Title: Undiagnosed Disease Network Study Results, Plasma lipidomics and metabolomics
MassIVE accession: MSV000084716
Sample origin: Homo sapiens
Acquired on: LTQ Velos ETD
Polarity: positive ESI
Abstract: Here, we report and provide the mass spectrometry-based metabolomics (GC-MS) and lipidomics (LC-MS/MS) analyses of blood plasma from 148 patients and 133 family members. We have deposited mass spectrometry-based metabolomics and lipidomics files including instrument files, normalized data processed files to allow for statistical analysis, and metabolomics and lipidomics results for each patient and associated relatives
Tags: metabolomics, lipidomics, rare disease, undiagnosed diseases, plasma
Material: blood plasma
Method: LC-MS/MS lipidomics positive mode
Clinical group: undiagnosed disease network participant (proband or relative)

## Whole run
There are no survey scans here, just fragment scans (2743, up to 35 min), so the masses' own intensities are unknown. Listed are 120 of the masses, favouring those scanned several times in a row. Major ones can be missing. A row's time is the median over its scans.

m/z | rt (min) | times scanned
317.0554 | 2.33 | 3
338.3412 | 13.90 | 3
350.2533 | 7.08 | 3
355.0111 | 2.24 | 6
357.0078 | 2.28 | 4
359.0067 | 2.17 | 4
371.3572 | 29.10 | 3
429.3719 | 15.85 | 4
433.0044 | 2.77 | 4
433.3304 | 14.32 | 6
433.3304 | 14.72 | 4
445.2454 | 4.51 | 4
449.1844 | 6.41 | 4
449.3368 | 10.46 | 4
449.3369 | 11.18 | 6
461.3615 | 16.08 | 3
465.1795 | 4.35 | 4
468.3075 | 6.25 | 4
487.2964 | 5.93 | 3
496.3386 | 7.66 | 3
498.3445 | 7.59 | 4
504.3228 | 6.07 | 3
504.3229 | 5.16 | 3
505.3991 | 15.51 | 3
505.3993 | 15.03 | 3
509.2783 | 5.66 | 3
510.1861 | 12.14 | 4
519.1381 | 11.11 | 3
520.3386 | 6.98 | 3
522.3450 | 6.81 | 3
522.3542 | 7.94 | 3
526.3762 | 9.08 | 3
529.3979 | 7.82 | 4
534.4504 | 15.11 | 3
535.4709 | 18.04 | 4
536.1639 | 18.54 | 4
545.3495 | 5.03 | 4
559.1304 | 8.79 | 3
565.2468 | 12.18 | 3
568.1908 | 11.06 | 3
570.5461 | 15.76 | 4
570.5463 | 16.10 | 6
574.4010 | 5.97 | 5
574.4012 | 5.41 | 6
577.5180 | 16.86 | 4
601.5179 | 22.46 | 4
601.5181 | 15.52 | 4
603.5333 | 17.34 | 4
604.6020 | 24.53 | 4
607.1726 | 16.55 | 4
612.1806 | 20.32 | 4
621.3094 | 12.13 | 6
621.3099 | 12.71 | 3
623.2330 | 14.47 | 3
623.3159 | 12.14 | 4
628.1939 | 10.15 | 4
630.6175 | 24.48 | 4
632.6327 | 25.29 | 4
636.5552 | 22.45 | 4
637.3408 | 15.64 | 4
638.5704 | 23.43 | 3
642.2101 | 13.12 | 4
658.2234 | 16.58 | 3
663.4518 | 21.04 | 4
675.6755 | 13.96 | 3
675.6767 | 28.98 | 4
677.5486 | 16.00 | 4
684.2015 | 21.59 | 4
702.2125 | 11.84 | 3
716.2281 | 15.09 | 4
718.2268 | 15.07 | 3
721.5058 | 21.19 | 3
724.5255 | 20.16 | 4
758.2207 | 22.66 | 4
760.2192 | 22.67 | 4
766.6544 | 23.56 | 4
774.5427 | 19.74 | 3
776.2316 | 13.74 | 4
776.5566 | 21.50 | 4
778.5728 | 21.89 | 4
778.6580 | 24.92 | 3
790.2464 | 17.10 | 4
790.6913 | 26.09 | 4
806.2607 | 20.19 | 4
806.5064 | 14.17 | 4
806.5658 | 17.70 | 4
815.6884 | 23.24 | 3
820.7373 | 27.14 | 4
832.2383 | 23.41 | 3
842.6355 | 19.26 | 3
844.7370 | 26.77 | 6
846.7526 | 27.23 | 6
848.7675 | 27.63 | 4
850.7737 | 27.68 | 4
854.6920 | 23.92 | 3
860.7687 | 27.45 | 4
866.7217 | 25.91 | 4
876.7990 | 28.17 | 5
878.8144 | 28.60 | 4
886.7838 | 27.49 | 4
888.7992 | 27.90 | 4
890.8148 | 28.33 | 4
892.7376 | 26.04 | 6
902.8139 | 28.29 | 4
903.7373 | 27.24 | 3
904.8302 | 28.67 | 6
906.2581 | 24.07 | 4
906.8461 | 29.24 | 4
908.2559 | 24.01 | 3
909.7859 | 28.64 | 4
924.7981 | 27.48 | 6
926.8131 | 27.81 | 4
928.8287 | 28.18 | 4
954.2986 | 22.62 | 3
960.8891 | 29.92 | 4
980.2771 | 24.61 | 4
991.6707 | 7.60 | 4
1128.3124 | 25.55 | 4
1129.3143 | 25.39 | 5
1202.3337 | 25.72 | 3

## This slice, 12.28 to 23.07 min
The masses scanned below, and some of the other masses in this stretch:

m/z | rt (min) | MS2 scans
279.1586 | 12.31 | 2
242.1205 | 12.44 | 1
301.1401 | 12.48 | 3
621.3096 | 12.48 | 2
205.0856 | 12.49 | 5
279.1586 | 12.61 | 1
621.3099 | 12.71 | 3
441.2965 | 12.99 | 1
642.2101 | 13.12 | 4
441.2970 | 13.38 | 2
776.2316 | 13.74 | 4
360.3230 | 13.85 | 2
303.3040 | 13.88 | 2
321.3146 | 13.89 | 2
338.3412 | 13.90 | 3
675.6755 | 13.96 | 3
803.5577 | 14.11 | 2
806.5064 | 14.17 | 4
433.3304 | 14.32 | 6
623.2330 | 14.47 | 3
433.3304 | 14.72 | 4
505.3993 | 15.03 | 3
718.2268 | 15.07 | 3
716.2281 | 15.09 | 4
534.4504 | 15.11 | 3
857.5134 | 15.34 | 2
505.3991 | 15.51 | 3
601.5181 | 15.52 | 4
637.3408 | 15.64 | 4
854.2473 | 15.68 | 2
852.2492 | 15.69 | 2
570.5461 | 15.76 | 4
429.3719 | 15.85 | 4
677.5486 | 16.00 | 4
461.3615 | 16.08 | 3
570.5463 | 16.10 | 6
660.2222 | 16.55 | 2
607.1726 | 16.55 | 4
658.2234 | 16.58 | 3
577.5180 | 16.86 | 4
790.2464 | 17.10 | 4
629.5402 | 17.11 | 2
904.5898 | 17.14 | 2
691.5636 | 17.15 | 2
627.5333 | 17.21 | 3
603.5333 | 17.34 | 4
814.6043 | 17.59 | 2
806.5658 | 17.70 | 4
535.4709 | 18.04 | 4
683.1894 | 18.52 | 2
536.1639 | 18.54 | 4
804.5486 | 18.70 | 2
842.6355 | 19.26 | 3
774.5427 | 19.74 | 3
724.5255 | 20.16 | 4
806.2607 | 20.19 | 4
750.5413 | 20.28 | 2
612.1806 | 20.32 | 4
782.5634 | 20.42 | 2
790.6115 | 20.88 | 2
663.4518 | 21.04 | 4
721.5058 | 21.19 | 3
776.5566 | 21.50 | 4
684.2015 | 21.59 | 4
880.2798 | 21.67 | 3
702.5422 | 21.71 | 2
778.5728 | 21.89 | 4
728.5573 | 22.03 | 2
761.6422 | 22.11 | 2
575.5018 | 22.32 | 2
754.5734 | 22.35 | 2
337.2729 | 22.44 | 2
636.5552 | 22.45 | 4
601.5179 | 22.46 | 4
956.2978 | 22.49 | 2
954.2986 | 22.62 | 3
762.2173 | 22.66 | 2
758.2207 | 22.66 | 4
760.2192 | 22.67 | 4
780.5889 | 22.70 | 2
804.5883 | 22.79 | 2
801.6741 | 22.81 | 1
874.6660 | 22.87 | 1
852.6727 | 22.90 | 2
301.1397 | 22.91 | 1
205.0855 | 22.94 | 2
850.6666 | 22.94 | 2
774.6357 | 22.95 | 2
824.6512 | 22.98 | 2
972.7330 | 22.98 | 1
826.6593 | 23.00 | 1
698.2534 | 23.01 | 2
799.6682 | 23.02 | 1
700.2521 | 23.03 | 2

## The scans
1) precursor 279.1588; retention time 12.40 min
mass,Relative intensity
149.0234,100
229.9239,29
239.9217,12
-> Tentatively Dibutyl phthalate, CCCCOC(=O)c1ccccc1C(=O)OCCCC or a related isomer (C16H22O4, [M+H]+).
Peaks: 149.0234 C8H5O3+
Chance of each structure for C16H22O4 [M+H]+: 35% Dibutyl phthalate, CCCCOC(=O)c1ccccc1C(=O)OCCCC | 65% something else

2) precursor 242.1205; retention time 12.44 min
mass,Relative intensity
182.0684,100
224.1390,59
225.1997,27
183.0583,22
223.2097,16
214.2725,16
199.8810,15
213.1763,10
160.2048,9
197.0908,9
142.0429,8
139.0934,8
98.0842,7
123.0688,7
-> Tentative composition C12H20NO2S+. A better scan would help confirm this. Much of the strong signal is not assigned to this ion.

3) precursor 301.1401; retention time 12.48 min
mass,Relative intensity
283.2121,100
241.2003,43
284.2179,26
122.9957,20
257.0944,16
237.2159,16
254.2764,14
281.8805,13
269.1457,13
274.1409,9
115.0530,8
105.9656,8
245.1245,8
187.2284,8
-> Tentative composition C16H22NaO4+. A better scan would help confirm this. Much of the strong signal is not assigned to this ion.

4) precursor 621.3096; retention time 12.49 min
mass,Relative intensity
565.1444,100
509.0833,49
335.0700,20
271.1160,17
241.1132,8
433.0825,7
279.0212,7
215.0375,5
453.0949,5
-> Composition C33H51O7P2+; not identified further. A better scan would help confirm this. Much of the strong signal is not assigned to this ion.

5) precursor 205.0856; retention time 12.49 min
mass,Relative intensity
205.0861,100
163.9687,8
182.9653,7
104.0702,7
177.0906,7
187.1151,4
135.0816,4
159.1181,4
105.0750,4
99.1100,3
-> Tentative composition C12H13O3+. A better scan would help confirm this.

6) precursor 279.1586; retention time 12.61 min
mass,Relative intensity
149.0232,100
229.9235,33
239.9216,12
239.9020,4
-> Tentatively Dibutyl phthalate, CCCCOC(=O)c1ccccc1C(=O)OCCCC or a related isomer (C16H22O4, [M+H]+).
Peaks: 149.0232 C8H5O3+
Chance of each structure for C16H22O4 [M+H]+: 35% Dibutyl phthalate, CCCCOC(=O)c1ccccc1C(=O)OCCCC | 65% something else

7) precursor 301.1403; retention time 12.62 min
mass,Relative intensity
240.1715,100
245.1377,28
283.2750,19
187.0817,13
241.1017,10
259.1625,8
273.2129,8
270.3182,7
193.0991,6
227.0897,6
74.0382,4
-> Tentative composition C16H22NaO4+. A better scan would help confirm this. Much of the strong signal is not assigned to this ion.

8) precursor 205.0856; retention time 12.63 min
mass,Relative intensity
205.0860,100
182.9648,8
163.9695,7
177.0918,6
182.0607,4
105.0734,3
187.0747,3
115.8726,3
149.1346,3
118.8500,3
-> Tentative composition C12H13O3+.

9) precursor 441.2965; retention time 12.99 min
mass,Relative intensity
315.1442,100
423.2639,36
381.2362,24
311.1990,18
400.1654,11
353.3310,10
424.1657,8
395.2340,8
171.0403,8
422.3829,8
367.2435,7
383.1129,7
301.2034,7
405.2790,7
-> Tentative composition C26H42NaO4+. This ion alone may not settle the call. Much of the strong signal is not assigned to this ion.

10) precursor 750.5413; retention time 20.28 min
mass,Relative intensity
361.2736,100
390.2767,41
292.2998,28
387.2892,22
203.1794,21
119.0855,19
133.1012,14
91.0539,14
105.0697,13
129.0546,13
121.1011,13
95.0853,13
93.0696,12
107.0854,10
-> Composition C43H77NO7P+; not identified further. Class: Glycerophospholipids.
Peaks: 390.2767 C20H41NO4P+ | 387.2892 C25H39O3+ | 361.2736 C23H37O3+ | 292.2998 C20H38N+ | 203.1794 C15H23+ | 133.1012 C10H13+ | 129.0546 C6H9O3+ | 121.1011 C9H13+ | 119.0855 C9H11+ | 107.0854 C8H11+ | 105.0697 C8H9+ | 95.0853 C7H11+ | 93.0696 C7H9+ | 91.0539 C7H7+

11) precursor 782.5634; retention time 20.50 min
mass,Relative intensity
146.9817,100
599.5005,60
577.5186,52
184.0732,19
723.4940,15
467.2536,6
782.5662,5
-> [M+Na]+ of PC 34:1, C42H82NO8P.
Peaks: 782.5662 C42H82NNaO8P+ precursor | 723.4940 C39H73NaO8P+ | 599.5005 C37H68NaO4+ | 467.2536 C23H41NaO6P+ | 146.9817 C2H5NaO4P+

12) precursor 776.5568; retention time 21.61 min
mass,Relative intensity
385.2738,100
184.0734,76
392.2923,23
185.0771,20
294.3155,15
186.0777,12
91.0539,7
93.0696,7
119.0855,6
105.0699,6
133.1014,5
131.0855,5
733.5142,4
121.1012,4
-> Composition C45H79NO7P+; not identified further. Class: Glycerophospholipids.
Peaks: 733.5142 C43H74O7P+ | 392.2923 C20H43NO4P+ | 385.2738 C25H37O3+ | 294.3155 C20H40N+ | 184.0734 C5H15NO4P+ | 133.1014 C10H13+ | 131.0855 C10H11+ | 121.1012 C9H13+ | 119.0855 C9H11+ | 105.0699 C8H9+ | 93.0696 C7H9+ | 91.0539 C7H7+

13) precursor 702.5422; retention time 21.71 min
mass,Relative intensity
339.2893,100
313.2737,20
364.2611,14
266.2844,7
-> Ion C39H77NO7P+, likely [M+H]+ of C39H76NO7P; structure open. Class: Glycerophospholipids.
Peaks: 364.2611 C18H39NO4P+ | 339.2893 C21H39O3+ | 313.2737 C19H37O3+ | 266.2844 C18H36N+

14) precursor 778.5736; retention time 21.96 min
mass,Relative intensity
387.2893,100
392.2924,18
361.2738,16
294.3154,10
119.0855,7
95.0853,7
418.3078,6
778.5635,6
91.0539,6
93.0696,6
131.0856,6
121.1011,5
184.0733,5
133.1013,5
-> Composition C45H81NO7P+; not identified further. Class: Glycerophospholipids.
Peaks: 418.3078 C22H45NO4P+ | 392.2924 C20H43NO4P+ | 387.2893 C25H39O3+ | 361.2738 C23H37O3+ | 294.3154 C20H40N+ | 184.0733 C5H15NO4P+ | 133.1013 C10H13+ | 131.0856 C10H11+ | 121.1011 C9H13+ | 119.0855 C9H11+ | 95.0853 C7H11+ | 93.0696 C7H9+ | 91.0539 C7H7+

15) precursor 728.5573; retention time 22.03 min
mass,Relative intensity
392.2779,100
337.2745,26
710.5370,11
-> Composition C41H79NO7P+; not identified further. Class: Glycerophospholipids.
Peaks: 392.2779 C23H38NO4+ | 337.2745 C21H37O3+

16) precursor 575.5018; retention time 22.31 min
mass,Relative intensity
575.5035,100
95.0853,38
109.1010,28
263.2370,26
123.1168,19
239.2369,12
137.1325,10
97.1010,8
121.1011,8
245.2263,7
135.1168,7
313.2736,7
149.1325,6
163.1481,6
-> Composition C37H67O4+; not identified further. Class: Glycerolipids.
Peaks: 575.5035 C37H67O4+ precursor | 313.2736 C19H37O3+ | 263.2370 C18H31O+ | 245.2263 C18H29+ | 239.2369 C16H31O+ | 163.1481 C12H19+ | 149.1325 C11H17+ | 137.1325 C10H17+ | 135.1168 C10H15+ | 123.1168 C9H15+ | 121.1011 C9H13+ | 109.1010 C8H13+ | 97.1010 C7H13+ | 95.0853 C7H11+

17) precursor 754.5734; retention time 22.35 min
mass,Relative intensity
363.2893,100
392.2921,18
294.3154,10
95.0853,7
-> Composition C43H81NO7P+; not identified further. Class: Glycerophospholipids.
Peaks: 392.2921 C20H43NO4P+ | 363.2893 C23H39O3+ | 294.3154 C20H40N+ | 95.0853 C7H11+

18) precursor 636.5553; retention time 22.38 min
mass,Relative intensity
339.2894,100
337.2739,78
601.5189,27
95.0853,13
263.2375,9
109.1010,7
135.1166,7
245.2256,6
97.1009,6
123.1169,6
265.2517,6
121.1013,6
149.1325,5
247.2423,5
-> Lipid: DG 18:1_18:2 (C39H70O5, [M+NH4]+).
Peaks: 601.5189 C39H69O4+ | 339.2894 C21H39O3+ | 337.2739 C21H37O3+ | 265.2517 C18H33O+ | 263.2375 C18H31O+ | 247.2423 C18H31+ | 245.2256 C18H29+ | 149.1325 C11H17+ | 135.1166 C10H15+ | 123.1169 C9H15+ | 121.1013 C9H13+ | 109.1010 C8H13+ | 97.1009 C7H13+ | 95.0853 C7H11+

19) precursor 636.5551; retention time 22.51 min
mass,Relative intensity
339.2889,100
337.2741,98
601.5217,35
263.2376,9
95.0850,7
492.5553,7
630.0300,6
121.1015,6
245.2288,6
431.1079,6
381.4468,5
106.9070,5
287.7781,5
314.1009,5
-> DG 18:1_18:2, C39H70O5, [M+NH4]+; diacylglycerol by its class-specific fragments.
Peaks: 381.4468 C27H57+ | 339.2889 C21H39O3+ | 337.2741 C21H37O3+ | 263.2376 C18H31O+ | 121.1015 C9H13+ | 95.0850 C7H11+

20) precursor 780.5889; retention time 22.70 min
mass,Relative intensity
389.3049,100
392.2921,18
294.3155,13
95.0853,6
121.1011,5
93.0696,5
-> Composition C45H83NO7P+; not identified further. Class: Glycerophospholipids.
Peaks: 392.2921 C20H43NO4P+ | 389.3049 C25H41O3+ | 294.3155 C20H40N+ | 121.1011 C9H13+ | 95.0853 C7H11+ | 93.0696 C7H9+

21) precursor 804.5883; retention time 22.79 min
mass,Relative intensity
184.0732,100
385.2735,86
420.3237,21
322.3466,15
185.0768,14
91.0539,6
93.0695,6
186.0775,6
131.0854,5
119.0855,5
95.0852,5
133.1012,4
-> Composition C47H83NO7P+; not identified further. Class: Glycerophospholipids.
Peaks: 420.3237 C22H47NO4P+ | 385.2735 C25H37O3+ | 322.3466 C22H44N+ | 184.0732 C5H15NO4P+ | 133.1012 C10H13+ | 131.0854 C10H11+ | 119.0855 C9H11+ | 95.0852 C7H11+ | 93.0695 C7H9+ | 91.0539 C7H7+

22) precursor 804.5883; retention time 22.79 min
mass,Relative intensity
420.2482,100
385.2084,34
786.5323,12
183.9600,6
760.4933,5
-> Composition C47H83NO7P+; not identified further. A better scan would help confirm this.

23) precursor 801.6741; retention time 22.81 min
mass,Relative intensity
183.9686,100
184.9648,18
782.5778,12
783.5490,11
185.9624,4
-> Tentative composition C46H92N2O6P+. The selected precursor is its M+2 isotope peak.

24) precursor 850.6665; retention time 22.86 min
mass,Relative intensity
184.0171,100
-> Tentative composition C50H93NO7P+. A better scan would help confirm this.

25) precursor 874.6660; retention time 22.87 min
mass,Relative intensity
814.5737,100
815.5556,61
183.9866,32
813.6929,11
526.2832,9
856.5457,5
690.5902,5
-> Tentative composition C52H93NO7P+. A better scan would help confirm this. Much of the strong signal is not assigned to this ion.

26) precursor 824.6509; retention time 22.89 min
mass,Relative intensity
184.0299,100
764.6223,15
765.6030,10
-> Tentatively the lipid PC 40:2 (C48H92NO8P, [M+H-H2O]+).

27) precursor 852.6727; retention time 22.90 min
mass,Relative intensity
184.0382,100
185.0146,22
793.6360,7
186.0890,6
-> Tentative composition C50H93NO7P+. The selected precursor is its M+2 isotope peak.

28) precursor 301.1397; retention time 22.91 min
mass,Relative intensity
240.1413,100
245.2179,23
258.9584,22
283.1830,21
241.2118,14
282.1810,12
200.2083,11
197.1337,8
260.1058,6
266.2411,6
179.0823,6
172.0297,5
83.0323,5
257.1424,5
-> Tentative composition C16H22NaO4+. A better scan would help confirm this. Much of the strong signal is not assigned to this ion.

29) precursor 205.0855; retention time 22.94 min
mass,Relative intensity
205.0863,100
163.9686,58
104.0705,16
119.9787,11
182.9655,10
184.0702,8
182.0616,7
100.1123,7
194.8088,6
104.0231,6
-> By mass alone: 100.1123 C6H14N+.

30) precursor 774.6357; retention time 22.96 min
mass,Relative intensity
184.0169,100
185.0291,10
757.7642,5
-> Tentative composition C44H89NO7P+. A better scan would help confirm this.

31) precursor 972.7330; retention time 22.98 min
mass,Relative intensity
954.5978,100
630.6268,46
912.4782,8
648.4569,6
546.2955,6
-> Tentative composition C54H102NO13+. Much of the strong signal is not assigned to this ion.

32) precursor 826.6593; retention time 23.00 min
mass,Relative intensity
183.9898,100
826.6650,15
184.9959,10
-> Tentative composition C48H91NO7P+. The selected precursor is its M+2 isotope peak.

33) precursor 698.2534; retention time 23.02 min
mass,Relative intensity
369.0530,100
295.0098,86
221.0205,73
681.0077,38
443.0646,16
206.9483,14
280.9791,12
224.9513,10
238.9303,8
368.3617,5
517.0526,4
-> Likely siloxane background ion. A better scan would help confirm this.

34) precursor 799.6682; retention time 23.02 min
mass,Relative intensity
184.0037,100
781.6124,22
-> Tentative composition C46H92N2O6P+. A better scan would help confirm this.

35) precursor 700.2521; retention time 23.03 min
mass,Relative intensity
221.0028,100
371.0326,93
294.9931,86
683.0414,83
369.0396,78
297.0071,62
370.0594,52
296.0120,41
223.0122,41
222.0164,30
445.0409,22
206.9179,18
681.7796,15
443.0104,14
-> Likely siloxane background ion. A better scan would help confirm this.

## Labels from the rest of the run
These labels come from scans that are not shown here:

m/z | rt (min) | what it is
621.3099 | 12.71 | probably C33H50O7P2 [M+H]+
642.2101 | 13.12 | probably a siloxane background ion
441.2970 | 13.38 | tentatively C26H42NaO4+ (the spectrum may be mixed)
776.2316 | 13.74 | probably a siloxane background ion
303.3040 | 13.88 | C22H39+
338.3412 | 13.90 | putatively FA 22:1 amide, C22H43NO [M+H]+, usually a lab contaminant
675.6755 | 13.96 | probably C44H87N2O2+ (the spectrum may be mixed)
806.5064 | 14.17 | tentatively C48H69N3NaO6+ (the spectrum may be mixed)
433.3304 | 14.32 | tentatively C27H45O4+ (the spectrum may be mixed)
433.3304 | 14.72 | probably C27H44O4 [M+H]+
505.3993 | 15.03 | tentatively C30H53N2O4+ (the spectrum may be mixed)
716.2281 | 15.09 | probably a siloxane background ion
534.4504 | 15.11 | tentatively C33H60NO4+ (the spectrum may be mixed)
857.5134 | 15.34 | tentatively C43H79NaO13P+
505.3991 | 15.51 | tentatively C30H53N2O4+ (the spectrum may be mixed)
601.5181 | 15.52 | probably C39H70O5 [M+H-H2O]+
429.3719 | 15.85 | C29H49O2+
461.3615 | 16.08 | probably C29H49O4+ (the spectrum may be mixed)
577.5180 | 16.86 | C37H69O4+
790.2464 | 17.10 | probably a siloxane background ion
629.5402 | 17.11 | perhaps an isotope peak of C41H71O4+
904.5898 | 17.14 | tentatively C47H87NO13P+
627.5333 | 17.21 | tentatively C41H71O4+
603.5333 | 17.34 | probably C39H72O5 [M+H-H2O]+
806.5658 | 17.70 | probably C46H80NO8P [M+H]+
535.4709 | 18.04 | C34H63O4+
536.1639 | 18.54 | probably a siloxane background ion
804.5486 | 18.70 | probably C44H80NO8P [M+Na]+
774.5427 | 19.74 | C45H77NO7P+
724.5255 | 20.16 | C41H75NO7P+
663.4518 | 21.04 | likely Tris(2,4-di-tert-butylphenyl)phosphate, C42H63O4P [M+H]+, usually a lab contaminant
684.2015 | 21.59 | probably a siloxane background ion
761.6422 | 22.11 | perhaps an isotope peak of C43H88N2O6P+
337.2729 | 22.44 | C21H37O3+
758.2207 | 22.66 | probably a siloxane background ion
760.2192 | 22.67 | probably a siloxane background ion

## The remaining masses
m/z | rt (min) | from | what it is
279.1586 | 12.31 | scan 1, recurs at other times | tentatively Dibutyl phthalate or an isomer, C16H22O4 [M+H]+, usually a lab contaminant (perhaps background, or a peak's tail)
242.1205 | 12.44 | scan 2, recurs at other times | tentatively C12H20NO2S+ (the spectrum may be mixed) (perhaps background, or a peak's tail)
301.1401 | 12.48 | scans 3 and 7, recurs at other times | tentatively C16H22NaO4+ (the spectrum may be mixed) (perhaps background, or a peak's tail)
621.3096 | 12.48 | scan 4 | probably C33H51O7P2+ (the spectrum may be mixed)
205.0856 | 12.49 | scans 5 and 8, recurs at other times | tentatively C12H13O3+ (perhaps background, or a peak's tail)
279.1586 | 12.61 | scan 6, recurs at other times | tentatively Dibutyl phthalate or an isomer, C16H22O4 [M+H]+, usually a lab contaminant (perhaps background, or a peak's tail)
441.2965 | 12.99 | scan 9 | tentatively C26H42NaO4+ (the spectrum may be mixed)
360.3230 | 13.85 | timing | probably [M+Na]+ of the molecule that gives 338.3412 (putatively FA 22:1 amide), usually a lab contaminant
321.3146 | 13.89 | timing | probably [M+H-NH3]+ of the molecule that gives 338.3412 (putatively FA 22:1 amide), usually a lab contaminant
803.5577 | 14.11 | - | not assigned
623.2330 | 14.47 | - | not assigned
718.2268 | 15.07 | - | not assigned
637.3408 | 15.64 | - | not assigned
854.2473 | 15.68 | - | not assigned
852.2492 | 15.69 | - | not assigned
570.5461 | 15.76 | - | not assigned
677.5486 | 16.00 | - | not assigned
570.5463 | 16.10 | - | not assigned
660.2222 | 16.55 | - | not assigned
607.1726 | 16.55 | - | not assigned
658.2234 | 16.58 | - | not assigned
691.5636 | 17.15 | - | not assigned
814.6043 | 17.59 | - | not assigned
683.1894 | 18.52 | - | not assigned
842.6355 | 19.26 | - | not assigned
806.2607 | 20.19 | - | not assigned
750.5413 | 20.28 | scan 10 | C43H77NO7P+
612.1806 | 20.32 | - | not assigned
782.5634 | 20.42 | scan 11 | PC 34:1, C42H82NO8P [M+Na]+
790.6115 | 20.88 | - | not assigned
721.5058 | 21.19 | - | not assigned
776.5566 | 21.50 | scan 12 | C45H79NO7P+
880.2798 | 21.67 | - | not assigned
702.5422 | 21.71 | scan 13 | probably C39H76NO7P [M+H]+
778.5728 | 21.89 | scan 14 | C45H81NO7P+
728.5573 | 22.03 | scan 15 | C41H79NO7P+
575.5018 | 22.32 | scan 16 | C37H67O4+
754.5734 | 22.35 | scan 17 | C43H81NO7P+
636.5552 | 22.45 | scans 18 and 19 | DG 18:1_18:2, C39H70O5 [M+NH4]+
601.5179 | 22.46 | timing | probably [M+H-H2O]+ of the molecule that gives 636.5552 (DG 18:1_18:2)
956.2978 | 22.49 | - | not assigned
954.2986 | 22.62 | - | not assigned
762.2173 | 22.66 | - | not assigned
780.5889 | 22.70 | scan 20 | C45H83NO7P+
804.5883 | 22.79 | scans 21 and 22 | C47H83NO7P+
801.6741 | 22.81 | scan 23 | perhaps an isotope peak of C46H92N2O6P+
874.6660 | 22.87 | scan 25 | tentatively C52H93NO7P+ (the spectrum may be mixed)
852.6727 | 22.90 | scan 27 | perhaps an isotope peak of C50H93NO7P+
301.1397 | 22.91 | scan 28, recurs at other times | tentatively C16H22NaO4+ (the spectrum may be mixed) (perhaps background, or a peak's tail)
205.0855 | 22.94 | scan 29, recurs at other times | not assigned (perhaps background, or a peak's tail)
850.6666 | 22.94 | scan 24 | tentatively C50H93NO7P+
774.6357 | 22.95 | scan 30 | tentatively C44H89NO7P+
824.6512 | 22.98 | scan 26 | tentatively PC 40:2, C48H92NO8P [M+H-H2O]+
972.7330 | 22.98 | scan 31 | tentatively C54H102NO13+ (the spectrum may be mixed)
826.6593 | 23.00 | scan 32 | perhaps an isotope peak of C48H91NO7P+
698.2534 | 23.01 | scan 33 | probably a siloxane background ion
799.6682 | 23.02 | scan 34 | tentatively C46H92N2O6P+
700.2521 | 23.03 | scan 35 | probably a siloxane background ion

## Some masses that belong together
- At 13.90 min, 3 masses probably come from one molecule, putatively FA 22:1 amide (C22H43NO), usually a lab contaminant: 338.3412 [M+H]+, 360.3230 [M+Na]+ and 321.3146 [M+H-NH3]+.
- At 22.45 min, 2 masses probably come from one molecule, DG 18:1_18:2 (C39H70O5): 636.5552 [M+NH4]+ and 601.5179 [M+H-H2O]+.